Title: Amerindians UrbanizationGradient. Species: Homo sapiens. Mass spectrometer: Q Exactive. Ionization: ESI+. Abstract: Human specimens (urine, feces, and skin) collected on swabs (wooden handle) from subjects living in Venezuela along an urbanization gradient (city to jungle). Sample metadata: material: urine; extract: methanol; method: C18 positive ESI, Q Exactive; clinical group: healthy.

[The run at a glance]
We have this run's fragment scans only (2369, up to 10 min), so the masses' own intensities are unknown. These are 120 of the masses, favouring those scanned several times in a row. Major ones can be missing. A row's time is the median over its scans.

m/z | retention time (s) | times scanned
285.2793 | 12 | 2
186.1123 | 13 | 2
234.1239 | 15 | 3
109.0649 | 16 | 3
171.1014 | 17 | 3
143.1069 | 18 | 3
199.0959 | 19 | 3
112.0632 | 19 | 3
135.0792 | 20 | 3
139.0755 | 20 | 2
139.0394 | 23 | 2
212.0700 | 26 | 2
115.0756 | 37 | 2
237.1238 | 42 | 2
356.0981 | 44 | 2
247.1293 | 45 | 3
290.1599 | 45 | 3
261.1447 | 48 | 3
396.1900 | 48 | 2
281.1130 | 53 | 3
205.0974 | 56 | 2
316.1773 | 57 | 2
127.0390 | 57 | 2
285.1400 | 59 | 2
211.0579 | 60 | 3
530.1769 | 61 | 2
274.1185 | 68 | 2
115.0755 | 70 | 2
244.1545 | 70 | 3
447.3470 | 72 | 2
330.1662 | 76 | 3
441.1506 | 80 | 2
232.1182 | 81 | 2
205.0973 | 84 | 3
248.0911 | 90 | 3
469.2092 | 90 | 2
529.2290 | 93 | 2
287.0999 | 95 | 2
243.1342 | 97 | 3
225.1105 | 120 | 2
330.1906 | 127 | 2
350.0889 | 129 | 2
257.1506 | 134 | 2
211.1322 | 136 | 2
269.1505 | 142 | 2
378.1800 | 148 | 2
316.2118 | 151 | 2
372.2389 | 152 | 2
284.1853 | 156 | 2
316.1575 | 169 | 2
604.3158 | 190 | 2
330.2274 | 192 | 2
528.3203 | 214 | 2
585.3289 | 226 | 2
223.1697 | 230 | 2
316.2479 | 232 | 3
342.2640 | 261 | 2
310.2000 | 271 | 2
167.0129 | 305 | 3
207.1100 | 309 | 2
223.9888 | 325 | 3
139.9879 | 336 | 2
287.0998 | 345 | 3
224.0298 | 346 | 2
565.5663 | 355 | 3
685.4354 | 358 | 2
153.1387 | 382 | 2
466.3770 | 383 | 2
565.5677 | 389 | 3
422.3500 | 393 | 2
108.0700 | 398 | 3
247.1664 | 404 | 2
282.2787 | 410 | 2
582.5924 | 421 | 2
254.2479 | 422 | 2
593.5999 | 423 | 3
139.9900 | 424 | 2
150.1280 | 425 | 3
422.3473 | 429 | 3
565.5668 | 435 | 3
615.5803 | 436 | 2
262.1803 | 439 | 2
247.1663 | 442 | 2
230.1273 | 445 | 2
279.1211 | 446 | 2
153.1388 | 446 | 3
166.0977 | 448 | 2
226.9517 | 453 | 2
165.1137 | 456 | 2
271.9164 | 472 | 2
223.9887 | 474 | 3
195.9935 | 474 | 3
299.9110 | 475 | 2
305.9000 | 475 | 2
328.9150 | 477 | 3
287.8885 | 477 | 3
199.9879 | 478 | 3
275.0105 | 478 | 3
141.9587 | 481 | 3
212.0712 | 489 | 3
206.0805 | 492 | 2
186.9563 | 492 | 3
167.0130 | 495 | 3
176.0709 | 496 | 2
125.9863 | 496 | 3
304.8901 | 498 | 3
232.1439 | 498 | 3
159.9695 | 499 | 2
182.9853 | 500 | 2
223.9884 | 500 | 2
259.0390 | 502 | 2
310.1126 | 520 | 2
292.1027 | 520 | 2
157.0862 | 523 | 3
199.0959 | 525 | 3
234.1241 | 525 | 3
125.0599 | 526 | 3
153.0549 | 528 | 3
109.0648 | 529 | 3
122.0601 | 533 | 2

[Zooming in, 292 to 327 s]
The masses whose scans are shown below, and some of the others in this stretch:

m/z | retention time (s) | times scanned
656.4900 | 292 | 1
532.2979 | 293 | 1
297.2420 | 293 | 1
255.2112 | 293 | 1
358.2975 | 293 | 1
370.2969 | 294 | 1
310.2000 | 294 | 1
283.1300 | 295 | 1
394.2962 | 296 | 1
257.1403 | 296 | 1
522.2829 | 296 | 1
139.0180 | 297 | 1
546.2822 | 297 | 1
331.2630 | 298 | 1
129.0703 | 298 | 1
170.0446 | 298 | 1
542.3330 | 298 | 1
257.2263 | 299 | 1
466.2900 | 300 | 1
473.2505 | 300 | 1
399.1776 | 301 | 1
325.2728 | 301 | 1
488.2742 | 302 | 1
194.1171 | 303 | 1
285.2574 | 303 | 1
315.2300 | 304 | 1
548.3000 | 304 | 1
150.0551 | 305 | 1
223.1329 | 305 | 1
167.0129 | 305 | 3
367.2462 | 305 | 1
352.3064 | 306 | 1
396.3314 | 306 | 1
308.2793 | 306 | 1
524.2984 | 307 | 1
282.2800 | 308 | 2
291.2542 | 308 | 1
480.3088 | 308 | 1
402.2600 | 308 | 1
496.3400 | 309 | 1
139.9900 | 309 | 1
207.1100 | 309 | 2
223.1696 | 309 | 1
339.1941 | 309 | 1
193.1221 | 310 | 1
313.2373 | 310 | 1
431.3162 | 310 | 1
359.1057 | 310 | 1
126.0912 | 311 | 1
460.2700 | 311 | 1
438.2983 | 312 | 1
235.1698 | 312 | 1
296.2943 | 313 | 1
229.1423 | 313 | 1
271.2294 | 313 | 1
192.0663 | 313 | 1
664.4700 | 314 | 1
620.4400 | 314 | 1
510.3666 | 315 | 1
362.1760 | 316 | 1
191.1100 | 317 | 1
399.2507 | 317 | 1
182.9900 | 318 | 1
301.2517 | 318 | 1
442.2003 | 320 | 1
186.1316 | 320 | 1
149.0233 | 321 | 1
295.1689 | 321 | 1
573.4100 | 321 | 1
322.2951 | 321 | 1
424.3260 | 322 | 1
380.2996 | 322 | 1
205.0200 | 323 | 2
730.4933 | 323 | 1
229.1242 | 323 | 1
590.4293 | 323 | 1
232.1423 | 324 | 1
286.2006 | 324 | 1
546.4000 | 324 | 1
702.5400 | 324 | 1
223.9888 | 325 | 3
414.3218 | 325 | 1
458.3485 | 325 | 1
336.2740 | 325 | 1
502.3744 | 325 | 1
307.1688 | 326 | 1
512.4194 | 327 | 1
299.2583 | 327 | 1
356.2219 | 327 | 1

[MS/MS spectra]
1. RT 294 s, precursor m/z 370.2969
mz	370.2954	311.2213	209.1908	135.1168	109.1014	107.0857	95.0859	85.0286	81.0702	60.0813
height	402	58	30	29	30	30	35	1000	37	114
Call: CAR 14:1, C21H39NO4, [M+H]+; acylcarnitine by its class-specific fragments.
Fragment ions: m/z 60.0813 C3H10N+; m/z 85.0286 C4H5O2+; m/z 311.2213 C18H31O4+ (C3H9N lost); m/z 370.2954 precursor

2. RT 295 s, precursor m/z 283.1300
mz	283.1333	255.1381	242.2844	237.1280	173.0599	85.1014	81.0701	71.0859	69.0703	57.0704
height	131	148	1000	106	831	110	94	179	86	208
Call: Small ions: 85.1014 C6H13+, 81.0701 C6H9+, 71.0859 C5H11+, 69.0703 C5H9+, 57.0704 C4H9+.

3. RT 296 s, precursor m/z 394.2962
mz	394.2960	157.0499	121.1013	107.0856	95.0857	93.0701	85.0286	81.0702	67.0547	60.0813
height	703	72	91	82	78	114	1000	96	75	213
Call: Ion formula C23H40NO4+; adduct and structure open. Class: Fatty Acyls.
Fragment ions: m/z 60.0813 C3H10N+; m/z 67.0547 C5H7+; m/z 81.0702 C6H9+; m/z 85.0286 C4H5O2+; m/z 93.0701 C7H9+; m/z 95.0857 C7H11+; m/z 107.0856 C8H11+; m/z 121.1013 C9H13+; m/z 157.0499 C7H9O4+; m/z 394.2960 precursor

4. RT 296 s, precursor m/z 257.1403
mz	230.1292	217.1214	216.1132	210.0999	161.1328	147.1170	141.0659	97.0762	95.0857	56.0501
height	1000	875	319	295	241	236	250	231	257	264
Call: Candidate ion formulas, none certain: C14H17N4O+, score 0.36. Precursor loses HCN to 230.1292. Small ions: 161.1328 C12H17+, 147.1170 C11H15+, 97.0762 C5H9N2+, 95.0857 C7H11+, 56.0501 C3H6N+.

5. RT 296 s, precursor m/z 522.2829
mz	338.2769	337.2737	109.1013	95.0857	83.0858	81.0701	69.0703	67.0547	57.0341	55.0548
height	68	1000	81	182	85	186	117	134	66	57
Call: Ion formula C24H45NO9P+; adduct and structure open.
Fragment ions: m/z 55.0548 C4H7+; m/z 57.0341 C3H5O+; m/z 67.0547 C5H7+; m/z 69.0703 C5H9+; m/z 81.0701 C6H9+; m/z 83.0858 C6H11+; m/z 95.0857 C7H11+; m/z 109.1013 C8H13+; m/z 337.2737 C21H37O3+ (C3H8NO6P lost)

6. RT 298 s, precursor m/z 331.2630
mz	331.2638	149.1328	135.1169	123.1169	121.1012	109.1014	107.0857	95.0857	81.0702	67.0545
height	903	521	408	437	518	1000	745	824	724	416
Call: Ion C22H35O2+, likely [M+H]+ of C22H34O2; structure open.
Fragment ions: m/z 67.0545 C5H7+; m/z 81.0702 C6H9+; m/z 95.0857 C7H11+; m/z 107.0857 C8H11+; m/z 109.1014 C8H13+; m/z 121.1012 C9H13+; m/z 123.1169 C9H15+; m/z 135.1169 C10H15+ (C12H20O2 lost); m/z 149.1328 C11H17+ (C11H18O2 lost); m/z 331.2638 precursor

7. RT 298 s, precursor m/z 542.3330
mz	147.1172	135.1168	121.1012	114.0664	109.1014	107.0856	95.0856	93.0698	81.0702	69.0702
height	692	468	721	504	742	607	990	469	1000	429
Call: Candidate ion formulas, none certain: C28H48NO9+, score 0.75. If C28H48NO9+: peaks explained: 147.1172 C11H15+, 135.1168 C10H15+, 121.1012 C9H13+, 109.1014 C8H13+, 107.0856 C8H11+, 95.0856 C7H11+, 93.0698 C7H9+, 81.0702 C6H9+, 69.0702 C5H9+.

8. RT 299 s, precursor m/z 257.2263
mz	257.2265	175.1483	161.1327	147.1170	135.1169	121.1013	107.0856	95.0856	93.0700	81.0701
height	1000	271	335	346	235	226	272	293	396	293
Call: Ion formula C19H29+; adduct and structure open. Class: Steroids and steroid derivatives.
Fragment ions: m/z 81.0701 C6H9+ (C13H20 lost); m/z 93.0700 C7H9+ (C12H20 lost); m/z 95.0856 C7H11+ (C12H18 lost); m/z 107.0856 C8H11+ (C11H18 lost); m/z 121.1013 C9H13+ (C10H16 lost); m/z 135.1169 C10H15+ (C9H14 lost); m/z 147.1170 C11H15+ (C8H14 lost); m/z 161.1327 C12H17+ (C7H12 lost); m/z 175.1483 C13H19+ (C6H10 lost); m/z 257.2265 precursor
Structure candidates, most likely first: Androstane-3,17-diol, CC12CCC3C(CCC4CC(O)CCC43C)C1CCC2O as [M+H-2H2O]+ (0.08); CC12CCCC1C1CC=C3CC(O)CCC3(C)C1CC2 as [M+H-H2O]+ (0.08); CC12CCCC=C1CCC1C2CCC2(C)C(O)CCC12 as [M+H-H2O]+ (0.08); not listed (0.76)

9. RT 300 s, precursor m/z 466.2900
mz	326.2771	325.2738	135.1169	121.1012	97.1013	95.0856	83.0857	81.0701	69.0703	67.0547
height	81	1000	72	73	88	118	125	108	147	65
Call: Ion formula C22H45NO7P+; adduct and structure open. Class: Glycerophospholipids.
Fragment ions: m/z 67.0547 C5H7+; m/z 69.0703 C5H9+; m/z 81.0701 C6H9+; m/z 83.0857 C6H11+; m/z 95.0856 C7H11+; m/z 97.1013 C7H13+; m/z 121.1012 C9H13+; m/z 135.1169 C10H15+; m/z 325.2738 C20H37O3+ (C2H8NO4P lost)

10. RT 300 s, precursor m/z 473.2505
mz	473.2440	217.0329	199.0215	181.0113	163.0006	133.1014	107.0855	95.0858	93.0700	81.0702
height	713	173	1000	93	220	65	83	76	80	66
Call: Candidate ion formulas, none certain: C25H38NaO7+, score 0.09. Small ions: 133.1014 C10H13+, 107.0855 C8H11+, 95.0858 C7H11+, 93.0700 C7H9+, 81.0702 C6H9+.

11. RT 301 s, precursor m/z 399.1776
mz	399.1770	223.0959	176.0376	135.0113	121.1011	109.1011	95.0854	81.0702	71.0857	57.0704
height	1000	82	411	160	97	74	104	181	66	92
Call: Tentative composition C21H28NaO6+. Another ion of the same compound would help confirm this.
Fragment ions: m/z 57.0704 C4H9+; m/z 71.0857 C5H11+; m/z 81.0702 C6H9+; m/z 95.0854 C7H11+; m/z 109.1011 C8H13+; m/z 121.1011 C9H13+; m/z 223.0959 C12H15O4+ (C9H13NaO2 lost); m/z 399.1770 precursor

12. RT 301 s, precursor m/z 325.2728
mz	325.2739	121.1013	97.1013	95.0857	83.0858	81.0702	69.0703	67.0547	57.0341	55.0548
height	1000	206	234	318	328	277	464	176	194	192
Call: Ion C20H37O3+, likely [M+H-H2O]+ of C20H38O4; structure open. Class: Glycerolipids.
Fragment ions: m/z 55.0548 C4H7+; m/z 57.0341 C3H5O+; m/z 67.0547 C5H7+; m/z 69.0703 C5H9+; m/z 81.0702 C6H9+; m/z 83.0858 C6H11+; m/z 95.0857 C7H11+; m/z 97.1013 C7H13+; m/z 121.1013 C9H13+; m/z 325.2739 precursor

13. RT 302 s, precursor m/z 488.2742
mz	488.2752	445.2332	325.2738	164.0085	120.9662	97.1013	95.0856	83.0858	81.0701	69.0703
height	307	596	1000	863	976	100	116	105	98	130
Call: Ion C22H44NNaO7P+, likely [M+Na]+ of C22H44NO7P; structure open. Class: Glycerophospholipids.
Fragment ions: m/z 69.0703 C5H9+; m/z 81.0701 C6H9+; m/z 83.0858 C6H11+; m/z 95.0856 C7H11+; m/z 97.1013 C7H13+; m/z 164.0085 C2H8NNaO4P+; m/z 325.2738 C20H37O3+ (C2H7NNaO4P lost); m/z 445.2332 C20H39NaO7P+ (C2H5N lost); m/z 488.2752 precursor

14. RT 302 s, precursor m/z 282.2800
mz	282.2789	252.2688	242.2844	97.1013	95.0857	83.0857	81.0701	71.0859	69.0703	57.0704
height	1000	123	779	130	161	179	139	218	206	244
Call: Tentative composition C18H36NO+. Possibly formed in the source.
Fragment ions: m/z 57.0704 C4H9+; m/z 69.0703 C5H9+; m/z 71.0859 C5H11+; m/z 81.0701 C6H9+; m/z 83.0857 C6H11+ (C12H25NO lost); m/z 95.0857 C7H11+ (C11H25NO lost); m/z 97.1013 C7H13+ (C11H23NO lost); m/z 252.2688 C17H34N+ (CH2O lost); m/z 282.2789 precursor

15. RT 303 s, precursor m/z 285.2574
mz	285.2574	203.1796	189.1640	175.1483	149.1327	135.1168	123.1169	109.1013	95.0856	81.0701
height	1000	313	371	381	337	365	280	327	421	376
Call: Small ions: 149.1327 C11H17+, 135.1168 C10H15+, 123.1169 C9H15+, 109.1013 C8H13+, 95.0856 C7H11+, 81.0701 C6H9+.

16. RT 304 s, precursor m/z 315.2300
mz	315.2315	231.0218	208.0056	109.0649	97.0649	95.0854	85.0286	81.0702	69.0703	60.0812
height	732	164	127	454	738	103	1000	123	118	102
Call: Tentative composition C19H32NaO2+.
Fragment ions: m/z 69.0703 C5H9+; m/z 81.0702 C6H9+; m/z 85.0286 C4H5O2+; m/z 95.0854 C7H11+; m/z 97.0649 C6H9O+; m/z 109.0649 C7H9O+; m/z 315.2315 precursor

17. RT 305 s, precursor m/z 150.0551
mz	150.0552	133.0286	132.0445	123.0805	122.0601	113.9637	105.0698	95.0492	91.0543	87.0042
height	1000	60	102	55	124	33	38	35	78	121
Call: Ion formula C8H8NO2+; adduct and structure open.
Fragment ions: m/z 91.0543 C7H7+ (CHNO2 lost); m/z 95.0492 C6H7O+ (C2HNO lost); m/z 122.0601 C7H8NO+ (CO lost); m/z 132.0445 C8H6NO+ (H2O lost); m/z 133.0286 C8H5O2+ (NH3 lost); m/z 150.0552 precursor

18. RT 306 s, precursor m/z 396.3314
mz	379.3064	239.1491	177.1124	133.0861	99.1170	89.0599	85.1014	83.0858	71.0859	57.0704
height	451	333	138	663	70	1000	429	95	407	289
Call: Tentatively 2-[2-[2-[2-(2-decoxyethoxy)ethoxy]ethoxy]ethoxy]ethanol, CCCCCCCCCCOCCOCCOCCOCCOCCO or a related isomer (C20H42O6, [M+NH4]+). Class: Organooxygen compounds.
Fragment ions: m/z 57.0704 C4H9+; m/z 71.0859 C5H11+; m/z 83.0858 C6H11+; m/z 85.1014 C6H13+; m/z 89.0599 C4H9O2+; m/z 99.1170 C7H15+; m/z 133.0861 C6H13O3+; m/z 177.1124 C8H17O4+; m/z 239.1491 C10H23O6+ (C10H23N lost); m/z 379.3064 C20H43O6+ (NH3 lost)

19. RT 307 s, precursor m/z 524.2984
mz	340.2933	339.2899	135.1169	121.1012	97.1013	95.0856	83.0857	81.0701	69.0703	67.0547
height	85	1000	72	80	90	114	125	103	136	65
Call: Ion formula C24H47NO9P+; adduct and structure open. Class: Glycerophospholipids.
Fragment ions: m/z 67.0547 C5H7+; m/z 69.0703 C5H9+; m/z 81.0701 C6H9+; m/z 83.0857 C6H11+; m/z 95.0856 C7H11+; m/z 97.1013 C7H13+; m/z 121.1012 C9H13+; m/z 135.1169 C10H15+; m/z 339.2899 C21H39O3+ (C3H8NO6P lost)

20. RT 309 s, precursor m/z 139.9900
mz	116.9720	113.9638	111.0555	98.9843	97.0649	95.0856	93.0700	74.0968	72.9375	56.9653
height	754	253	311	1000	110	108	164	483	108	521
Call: No confident match or formula.

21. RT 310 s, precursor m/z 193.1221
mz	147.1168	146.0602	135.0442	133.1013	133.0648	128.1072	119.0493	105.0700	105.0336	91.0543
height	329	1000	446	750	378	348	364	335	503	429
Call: Ion formula C12H17O2+; adduct and structure open.
Fragment ions: m/z 91.0543 C7H7+ (C5H10O2 lost); m/z 105.0336 C7H5O+ (C5H12O lost); m/z 105.0700 C8H9+ (C4H8O2 lost); m/z 119.0493 C8H7O+ (C4H10O lost); m/z 133.0648 C9H9O+ (C3H8O lost); m/z 133.1013 C10H13+ (C2H4O2 lost); m/z 135.0442 C8H7O2+ (C4H10 lost); m/z 147.1168 C11H15+ (CH2O2 lost)

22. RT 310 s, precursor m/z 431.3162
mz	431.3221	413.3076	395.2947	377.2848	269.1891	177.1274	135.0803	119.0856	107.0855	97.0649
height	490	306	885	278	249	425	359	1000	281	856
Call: C27H42O4, [M+H]+: C1(=O)C=C2CC(O)C3C(CCC4(C)C(C(C)CCCC(C)C(=O)O)CCC34)C2(C)CC1 or an isomer (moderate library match). Alternative with the same formula: CC(CCCC(C)C1CCC2C3C(O)C=C4CC(=O)CCC4(C)C3CCC12C)C(=O)O.
Fragment ions: m/z 97.0649 C6H9O+; m/z 107.0855 C8H11+; m/z 119.0856 C9H11+; m/z 177.1274 C12H17O+; m/z 269.1891 C19H25O+ (C8H18O3 lost); m/z 377.2848 C27H37O+ (3 H2O lost); m/z 395.2947 C27H39O2+ (2 H2O lost); m/z 413.3076 C27H41O3+ (H2O lost)

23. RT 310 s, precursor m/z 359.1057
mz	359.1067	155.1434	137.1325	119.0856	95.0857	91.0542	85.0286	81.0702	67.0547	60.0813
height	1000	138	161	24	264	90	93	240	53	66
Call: Candidate ion formulas, none certain: C18H19N2O4S+, score 0.54; C12H20N2NaO9+, score 0.13. Top candidate: [M+H]+ of C18H18N2O4S. If C18H19N2O4S+: peaks explained: 119.0856 C9H11+, 95.0857 C7H11+, 91.0542 C7H7+, 85.0286 C4H5O2+, 81.0702 C6H9+, 67.0547 C5H7+, 60.0813 C3H10N+.

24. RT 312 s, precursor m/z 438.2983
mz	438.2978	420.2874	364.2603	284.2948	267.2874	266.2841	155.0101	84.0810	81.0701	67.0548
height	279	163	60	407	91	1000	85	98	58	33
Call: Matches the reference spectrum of LPE O-16:1: C21H44NO6P, ion [M+H]+. Double-bond position and branching are not determined.
Fragment ions: m/z 81.0701 C6H9+; m/z 84.0810 C5H10N+; m/z 155.0101 C3H8O5P+; m/z 266.2841 C18H36N+ (C3H9O6P lost); m/z 284.2948 C18H38NO+ (C3H7O5P lost); m/z 364.2603 C18H39NO4P+ (C3H6O2 lost); m/z 420.2874 C21H43NO5P+ (H2O lost); m/z 438.2978 precursor

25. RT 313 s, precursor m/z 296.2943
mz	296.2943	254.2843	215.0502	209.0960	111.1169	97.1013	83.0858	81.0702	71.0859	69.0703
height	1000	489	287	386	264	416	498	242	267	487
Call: Ion formula C19H38NO+; adduct and structure open.
Fragment ions: m/z 69.0703 C5H9+; m/z 71.0859 C5H11+; m/z 81.0702 C6H9+; m/z 83.0858 C6H11+; m/z 97.1013 C7H13+ (C12H25NO lost); m/z 111.1169 C8H15+ (C11H23NO lost); m/z 254.2843 C17H36N+ (C2H2O lost); m/z 296.2943 precursor

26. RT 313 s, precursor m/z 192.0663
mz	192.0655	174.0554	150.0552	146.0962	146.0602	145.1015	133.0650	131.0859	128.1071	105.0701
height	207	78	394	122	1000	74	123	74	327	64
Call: Ion C10H10NO3+, likely [M+H]+ of C10H9NO3; structure open.
Fragment ions: m/z 105.0701 C8H9+ (C2HNO3 lost); m/z 133.0650 C9H9O+ (CHNO2 lost); m/z 146.0602 C9H8NO+ (CH2O2 lost); m/z 150.0552 C8H8NO2+ (C2H2O lost); m/z 174.0554 C10H8NO2+ (H2O lost); m/z 192.0655 precursor
Structure candidates for C10H9NO3 [M+H]+, most likely first: 5-hydroxyindole-3-acetic acid, O=C(O)Cc1c[nH]c2ccc(O)cc12 (0.10); (2-oxo-2,3-dihydro-1H-indol-3-yl)acetic acid, O=C(O)CC1C(O)=Nc2ccccc21 (0.04); not listed (0.86)

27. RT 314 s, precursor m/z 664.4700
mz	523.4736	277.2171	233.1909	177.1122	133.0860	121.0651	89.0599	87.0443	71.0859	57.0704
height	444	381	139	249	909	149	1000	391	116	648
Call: Small ions: 121.0651 C8H9O+, 89.0599 C4H9O2+, 87.0443 C4H7O2+, 71.0859 C5H11+, 57.0704 C4H9+.

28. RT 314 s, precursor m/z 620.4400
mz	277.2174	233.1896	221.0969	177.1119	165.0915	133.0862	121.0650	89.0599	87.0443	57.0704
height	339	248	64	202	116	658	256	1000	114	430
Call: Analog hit: Nonoxynol-9 | CCCCCCCCCc1ccc(OCCOCCOCCOCCOCCOCCOCCOCCOCCO)cc1 | [M+NH4]+ | delta -14.0157 | -CH2. 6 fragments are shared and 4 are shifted. Likely C32H58O10, observed as [M+NH4]+. The scaffold is a hypothesis.
Fragment ions: m/z 57.0704 C4H9+; m/z 87.0443 C4H7O2+; m/z 89.0599 C4H9O2+; m/z 121.0650 C8H9O+; m/z 133.0862 C6H13O3+; m/z 165.0915 C10H13O2+; m/z 177.1119 C8H17O4+; m/z 233.1896 C16H25O+; m/z 277.2174 C18H29O2+

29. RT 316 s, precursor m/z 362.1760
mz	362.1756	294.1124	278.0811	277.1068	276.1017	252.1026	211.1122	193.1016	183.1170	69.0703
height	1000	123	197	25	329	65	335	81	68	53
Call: Tentative composition C23H24NO3+.
Fragment ions: m/z 69.0703 C5H9+; m/z 183.1170 C14H15+ (C9H9NO3 lost); m/z 193.1016 C15H13+ (C8H11NO3 lost); m/z 211.1122 C15H15O+ (C8H9NO2 lost); m/z 252.1026 C16H14NO2+ (C7H10O lost); m/z 276.1017 C18H14NO2+ (C5H10O lost); m/z 278.0811 C17H12NO3+ (C6H12 lost); m/z 294.1124 C18H16NO3+ (C5H8 lost); m/z 362.1756 precursor

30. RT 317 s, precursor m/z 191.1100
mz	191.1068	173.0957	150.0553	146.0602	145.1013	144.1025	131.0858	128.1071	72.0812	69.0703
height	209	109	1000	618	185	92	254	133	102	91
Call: Small ions: 128.1071 C7H14NO+, 69.0703 C5H9+.

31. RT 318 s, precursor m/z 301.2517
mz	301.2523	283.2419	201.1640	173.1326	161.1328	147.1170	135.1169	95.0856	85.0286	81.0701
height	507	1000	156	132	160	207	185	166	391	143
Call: Ion formula C21H33O+; adduct and structure open. Class: Steroids and steroid derivatives.
Fragment ions: m/z 81.0701 C6H9+; m/z 95.0856 C7H11+; m/z 135.1169 C10H15+ (C11H18O lost); m/z 147.1170 C11H15+ (C10H18O lost); m/z 161.1328 C12H17+ (C9H16O lost); m/z 173.1326 C13H17+ (C8H16O lost); m/z 201.1640 C15H21+ (C6H12O lost); m/z 283.2419 C21H31+ (H2O lost); m/z 301.2523 precursor

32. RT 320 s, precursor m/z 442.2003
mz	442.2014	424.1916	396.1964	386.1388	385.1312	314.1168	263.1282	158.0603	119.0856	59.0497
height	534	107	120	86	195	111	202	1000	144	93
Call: Candidate ion formulas, none certain: C28H28NO4+, score 0.51; C20H32N3O6S+, score 0.46. If C28H28NO4+: fragments: 424.1916 C28H26NO3+, 396.1964 C27H26NO2+, 386.1388 C24H20NO4+, 314.1168 C21H16NO2+, 263.1282 C15H19O4+, 158.0603 C10H8NO+, 119.0856 C9H11+, 59.0497 C3H7O+. Precursor loses H2O to 424.1916, CH2O2 to 396.1964.

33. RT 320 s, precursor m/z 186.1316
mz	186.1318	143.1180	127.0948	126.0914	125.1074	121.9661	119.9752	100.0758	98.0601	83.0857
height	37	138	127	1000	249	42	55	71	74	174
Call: Tentative composition C9H17N2O2+. What was isolated is the M+1 isotope of that ion.

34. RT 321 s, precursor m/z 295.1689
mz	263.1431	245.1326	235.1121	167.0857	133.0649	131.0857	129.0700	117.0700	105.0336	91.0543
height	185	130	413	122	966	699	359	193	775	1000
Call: Ion C20H23O2+, likely [M+H]+ of C20H22O2; structure open.
Fragment ions: m/z 91.0543 C7H7+; m/z 105.0336 C7H5O+ (C13H18O lost); m/z 117.0700 C9H9+ (C11H14O2 lost); m/z 129.0700 C10H9+ (C10H14O2 lost); m/z 131.0857 C10H11+ (C10H12O2 lost); m/z 133.0649 C9H9O+ (C11H14O lost); m/z 167.0857 C13H11+ (C7H12O2 lost); m/z 235.1121 C17H15O+ (C3H8O lost); m/z 245.1326 C19H17+; m/z 263.1431 C19H19O+ (CH4O lost)

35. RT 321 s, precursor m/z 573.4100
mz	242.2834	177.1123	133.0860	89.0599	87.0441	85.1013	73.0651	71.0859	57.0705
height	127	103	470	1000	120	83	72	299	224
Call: Candidate ion formulas, none certain: C30H57N2O8+, score 0.28. Small ions: 89.0599 C4H9O2+, 87.0441 C4H7O2+, 85.1013 C6H13+, 73.0651 C4H9O+, 71.0859 C5H11+, 57.0705 C4H9+.

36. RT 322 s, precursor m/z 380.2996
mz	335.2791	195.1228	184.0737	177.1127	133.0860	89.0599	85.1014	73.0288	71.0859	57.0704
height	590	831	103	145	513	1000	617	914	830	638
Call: Ion C19H42NO6+, likely [M+NH4]+ of C19H38O6; structure open.
Fragment ions: m/z 57.0704 C4H9+; m/z 71.0859 C5H11+; m/z 73.0288 C3H5O2+; m/z 85.1014 C6H13+; m/z 89.0599 C4H9O2+; m/z 133.0860 C6H13O3+; m/z 177.1127 C8H17O4+; m/z 195.1228 C8H19O5+ (C11H23NO lost); m/z 335.2791 C18H39O5+ (CH3NO lost)
Structure candidates for C19H38O6 [M+NH4]+, most likely first: CCCCCCCCCCOCCOCCOCCOCCOC=O (in silico) (0.18); not listed (0.82)

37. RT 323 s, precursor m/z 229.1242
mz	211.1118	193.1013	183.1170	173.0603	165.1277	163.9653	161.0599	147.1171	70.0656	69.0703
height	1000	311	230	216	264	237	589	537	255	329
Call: Small ions: 165.1277 C11H17O+, 147.1171 C11H15+, 69.0703 C5H9+.

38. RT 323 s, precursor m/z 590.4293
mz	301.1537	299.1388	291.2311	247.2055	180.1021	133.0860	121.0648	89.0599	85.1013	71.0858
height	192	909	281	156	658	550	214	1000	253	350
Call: Ion formula C31H60NO9+; adduct and structure open. Class: Phenol ethers.
Fragment ions: m/z 71.0858 C5H11+; m/z 85.1013 C6H13+; m/z 121.0648 C8H9O+; m/z 180.1021 C10H14NO2+; m/z 247.2055 C17H27O+; m/z 291.2311 C19H31O2+; m/z 301.1537 C14H23NO6+•

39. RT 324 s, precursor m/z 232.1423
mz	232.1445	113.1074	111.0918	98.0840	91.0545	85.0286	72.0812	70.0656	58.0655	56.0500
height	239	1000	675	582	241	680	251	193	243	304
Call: Tentatively Aminopyrine, Cc1c(N(C)C)c(=O)n(-c2ccccc2)n1C or a related isomer (C13H17N3O, [M+H]+).
Fragment ions: m/z 56.0500 C3H6N+ (C10H12N2O lost); m/z 58.0655 C3H8N+ (C10H10N2O lost); m/z 70.0656 C4H8N+ (C9H10N2O lost); m/z 72.0812 C4H10N+ (C9H8N2O lost); m/z 91.0545 C7H7+ (C6H11N3O lost); m/z 111.0918 C6H11N2+ (C7H7NO lost); m/z 113.1074 C6H13N2+ (C7H5NO lost); m/z 232.1445 precursor
Structure candidates for C13H17N3O [M+H]+, most likely first: Aminopyrine, Cc1c(N(C)C)c(=O)n(-c2ccccc2)n1C (0.45); not listed (0.55)

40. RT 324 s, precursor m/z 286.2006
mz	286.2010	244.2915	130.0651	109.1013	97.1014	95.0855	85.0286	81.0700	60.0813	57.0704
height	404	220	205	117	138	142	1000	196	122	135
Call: [M+H]+ of CAR 8:1, C15H27NO4 (rule-based lipid annotation).
Fragment ions: m/z 57.0704 C4H9+; m/z 60.0813 C3H10N+; m/z 81.0700 C6H9+; m/z 85.0286 C4H5O2+; m/z 95.0855 C7H11+ (C8H17NO4 lost); m/z 97.1014 C7H13+ (C8H15NO4 lost); m/z 109.1013 C8H13+ (C7H15NO4 lost); m/z 130.0651 C9H8N+; m/z 286.2010 precursor

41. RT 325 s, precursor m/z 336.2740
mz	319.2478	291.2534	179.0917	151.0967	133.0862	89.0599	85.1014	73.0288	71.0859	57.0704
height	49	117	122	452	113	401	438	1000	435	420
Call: Ion C17H38NO5+, likely [M+NH4]+ of C17H34O5; structure open.
Fragment ions: m/z 57.0704 C4H9+; m/z 71.0859 C5H11+; m/z 73.0288 C3H5O2+; m/z 85.1014 C6H13+; m/z 151.0967 C6H15O4+ (C11H23NO lost); m/z 179.0917 C7H15O5+ (C10H23N lost); m/z 291.2534 C16H35O4+ (CH3NO lost); m/z 319.2478 C17H35O5+ (NH3 lost)
Structure candidates for C17H34O5 [M+NH4]+, most likely first: CCCCCCCCCCOCCOCCOCCOC=O (in silico) (0.19); not listed (0.81)

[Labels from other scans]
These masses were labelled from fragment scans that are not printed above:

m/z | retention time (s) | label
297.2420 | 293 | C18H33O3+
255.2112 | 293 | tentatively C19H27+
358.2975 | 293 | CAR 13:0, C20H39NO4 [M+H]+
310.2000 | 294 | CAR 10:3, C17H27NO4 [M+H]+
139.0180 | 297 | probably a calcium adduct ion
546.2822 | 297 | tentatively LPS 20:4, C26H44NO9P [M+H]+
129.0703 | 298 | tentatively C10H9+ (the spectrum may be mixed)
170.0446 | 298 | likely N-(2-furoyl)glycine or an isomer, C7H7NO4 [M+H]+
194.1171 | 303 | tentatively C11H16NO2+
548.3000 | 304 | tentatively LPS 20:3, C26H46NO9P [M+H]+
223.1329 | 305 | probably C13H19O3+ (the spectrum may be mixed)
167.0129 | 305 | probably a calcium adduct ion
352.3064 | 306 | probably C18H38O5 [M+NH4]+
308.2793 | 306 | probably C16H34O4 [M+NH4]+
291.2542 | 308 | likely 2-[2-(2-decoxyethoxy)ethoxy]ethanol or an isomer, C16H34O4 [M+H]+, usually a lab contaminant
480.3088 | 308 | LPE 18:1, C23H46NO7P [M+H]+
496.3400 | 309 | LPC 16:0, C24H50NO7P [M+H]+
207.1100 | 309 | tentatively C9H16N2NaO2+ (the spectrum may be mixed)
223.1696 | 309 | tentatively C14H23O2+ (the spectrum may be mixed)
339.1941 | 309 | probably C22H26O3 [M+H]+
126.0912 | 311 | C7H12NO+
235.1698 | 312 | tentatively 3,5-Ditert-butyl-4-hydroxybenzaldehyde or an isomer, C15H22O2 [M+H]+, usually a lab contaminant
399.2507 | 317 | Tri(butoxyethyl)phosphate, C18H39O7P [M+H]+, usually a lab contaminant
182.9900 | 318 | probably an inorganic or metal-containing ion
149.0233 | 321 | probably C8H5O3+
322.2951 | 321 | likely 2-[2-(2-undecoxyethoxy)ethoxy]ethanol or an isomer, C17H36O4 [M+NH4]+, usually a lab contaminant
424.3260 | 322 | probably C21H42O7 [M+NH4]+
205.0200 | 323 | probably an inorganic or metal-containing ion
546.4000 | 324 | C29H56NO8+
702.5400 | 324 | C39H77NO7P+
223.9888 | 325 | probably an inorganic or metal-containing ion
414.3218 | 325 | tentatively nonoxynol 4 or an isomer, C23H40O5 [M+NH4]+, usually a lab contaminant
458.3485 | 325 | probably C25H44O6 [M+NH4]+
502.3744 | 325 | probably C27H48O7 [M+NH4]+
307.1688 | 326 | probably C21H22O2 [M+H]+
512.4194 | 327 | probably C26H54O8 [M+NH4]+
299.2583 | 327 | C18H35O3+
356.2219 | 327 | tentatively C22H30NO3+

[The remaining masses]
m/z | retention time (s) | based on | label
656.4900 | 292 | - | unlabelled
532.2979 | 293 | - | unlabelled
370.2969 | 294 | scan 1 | CAR 14:1, C21H39NO4 [M+H]+
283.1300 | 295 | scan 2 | unlabelled
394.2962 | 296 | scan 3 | C23H40NO4+
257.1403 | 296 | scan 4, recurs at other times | unlabelled (perhaps background, or a peak's tail)
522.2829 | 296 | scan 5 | C24H45NO9P+
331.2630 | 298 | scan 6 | probably C22H34O2 [M+H]+
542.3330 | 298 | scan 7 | unlabelled
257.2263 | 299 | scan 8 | C19H29+
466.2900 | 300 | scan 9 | C22H45NO7P+
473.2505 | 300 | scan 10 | unlabelled
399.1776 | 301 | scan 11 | tentatively C21H28NaO6+
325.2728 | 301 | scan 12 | probably C20H38O4 [M+H-H2O]+
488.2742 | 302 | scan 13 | probably C22H44NO7P [M+Na]+
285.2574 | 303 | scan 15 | unlabelled
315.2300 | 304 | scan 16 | tentatively C19H32NaO2+
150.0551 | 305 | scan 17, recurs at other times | C8H8NO2+ (perhaps background, or a peak's tail)
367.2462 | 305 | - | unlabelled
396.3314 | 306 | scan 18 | tentatively 2-[2-[2-[2-(2-decoxyethoxy)ethoxy]ethoxy]ethoxy]ethanol or an isomer, C20H42O6 [M+NH4]+, usually a lab contaminant
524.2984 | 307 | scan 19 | C24H47NO9P+
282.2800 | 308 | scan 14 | tentatively C18H36NO+
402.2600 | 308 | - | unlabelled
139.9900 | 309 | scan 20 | unlabelled
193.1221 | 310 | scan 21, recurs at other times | C12H17O2+ (perhaps background, or a peak's tail)
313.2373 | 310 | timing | probably [M+Na]+ of the molecule that gives 291.2542 (likely 2-[2-(2-decoxyethoxy)ethoxy]ethanol or an isomer), usually a lab contaminant
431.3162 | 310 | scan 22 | tentatively CC(CCCC(C)C1CCC2C3C(O)CC4=CC(=O)CCC4(C)C3CCC12C)C(=O)O or an isomer, C27H42O4 [M+H]+
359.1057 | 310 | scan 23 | unlabelled
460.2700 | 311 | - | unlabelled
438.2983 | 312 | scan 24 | putatively LPE O-16:1, C21H44NO6P [M+H]+
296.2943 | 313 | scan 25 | C19H38NO+
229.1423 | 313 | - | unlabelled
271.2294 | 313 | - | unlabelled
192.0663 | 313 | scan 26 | probably C10H9NO3 [M+H]+
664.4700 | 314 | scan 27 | unlabelled
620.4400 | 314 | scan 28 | probably C32H58O10 [M+NH4]+
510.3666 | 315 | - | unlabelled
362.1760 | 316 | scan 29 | tentatively C23H24NO3+
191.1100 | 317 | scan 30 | unlabelled
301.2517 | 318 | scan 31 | C21H33O+
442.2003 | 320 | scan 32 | unlabelled
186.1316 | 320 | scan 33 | perhaps an isotope peak of C9H17N2O2+
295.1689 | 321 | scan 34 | probably C20H22O2 [M+H]+
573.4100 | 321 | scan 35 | unlabelled
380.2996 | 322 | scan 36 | probably C19H38O6 [M+NH4]+
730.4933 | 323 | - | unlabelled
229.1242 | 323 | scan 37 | unlabelled
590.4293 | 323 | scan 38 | C31H60NO9+
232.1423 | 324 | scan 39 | tentatively Aminopyrine or an isomer, C13H17N3O [M+H]+
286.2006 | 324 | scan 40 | CAR 8:1, C15H27NO4 [M+H]+
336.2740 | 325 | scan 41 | probably C17H34O5 [M+NH4]+

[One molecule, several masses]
- At 308 s, 2 masses probably come from one molecule, likely 2-[2-(2-decoxyethoxy)ethoxy]ethanol or an isomer (C16H34O4), usually a lab contaminant: 291.2542 [M+H]+ and 313.2373 [M+Na]+.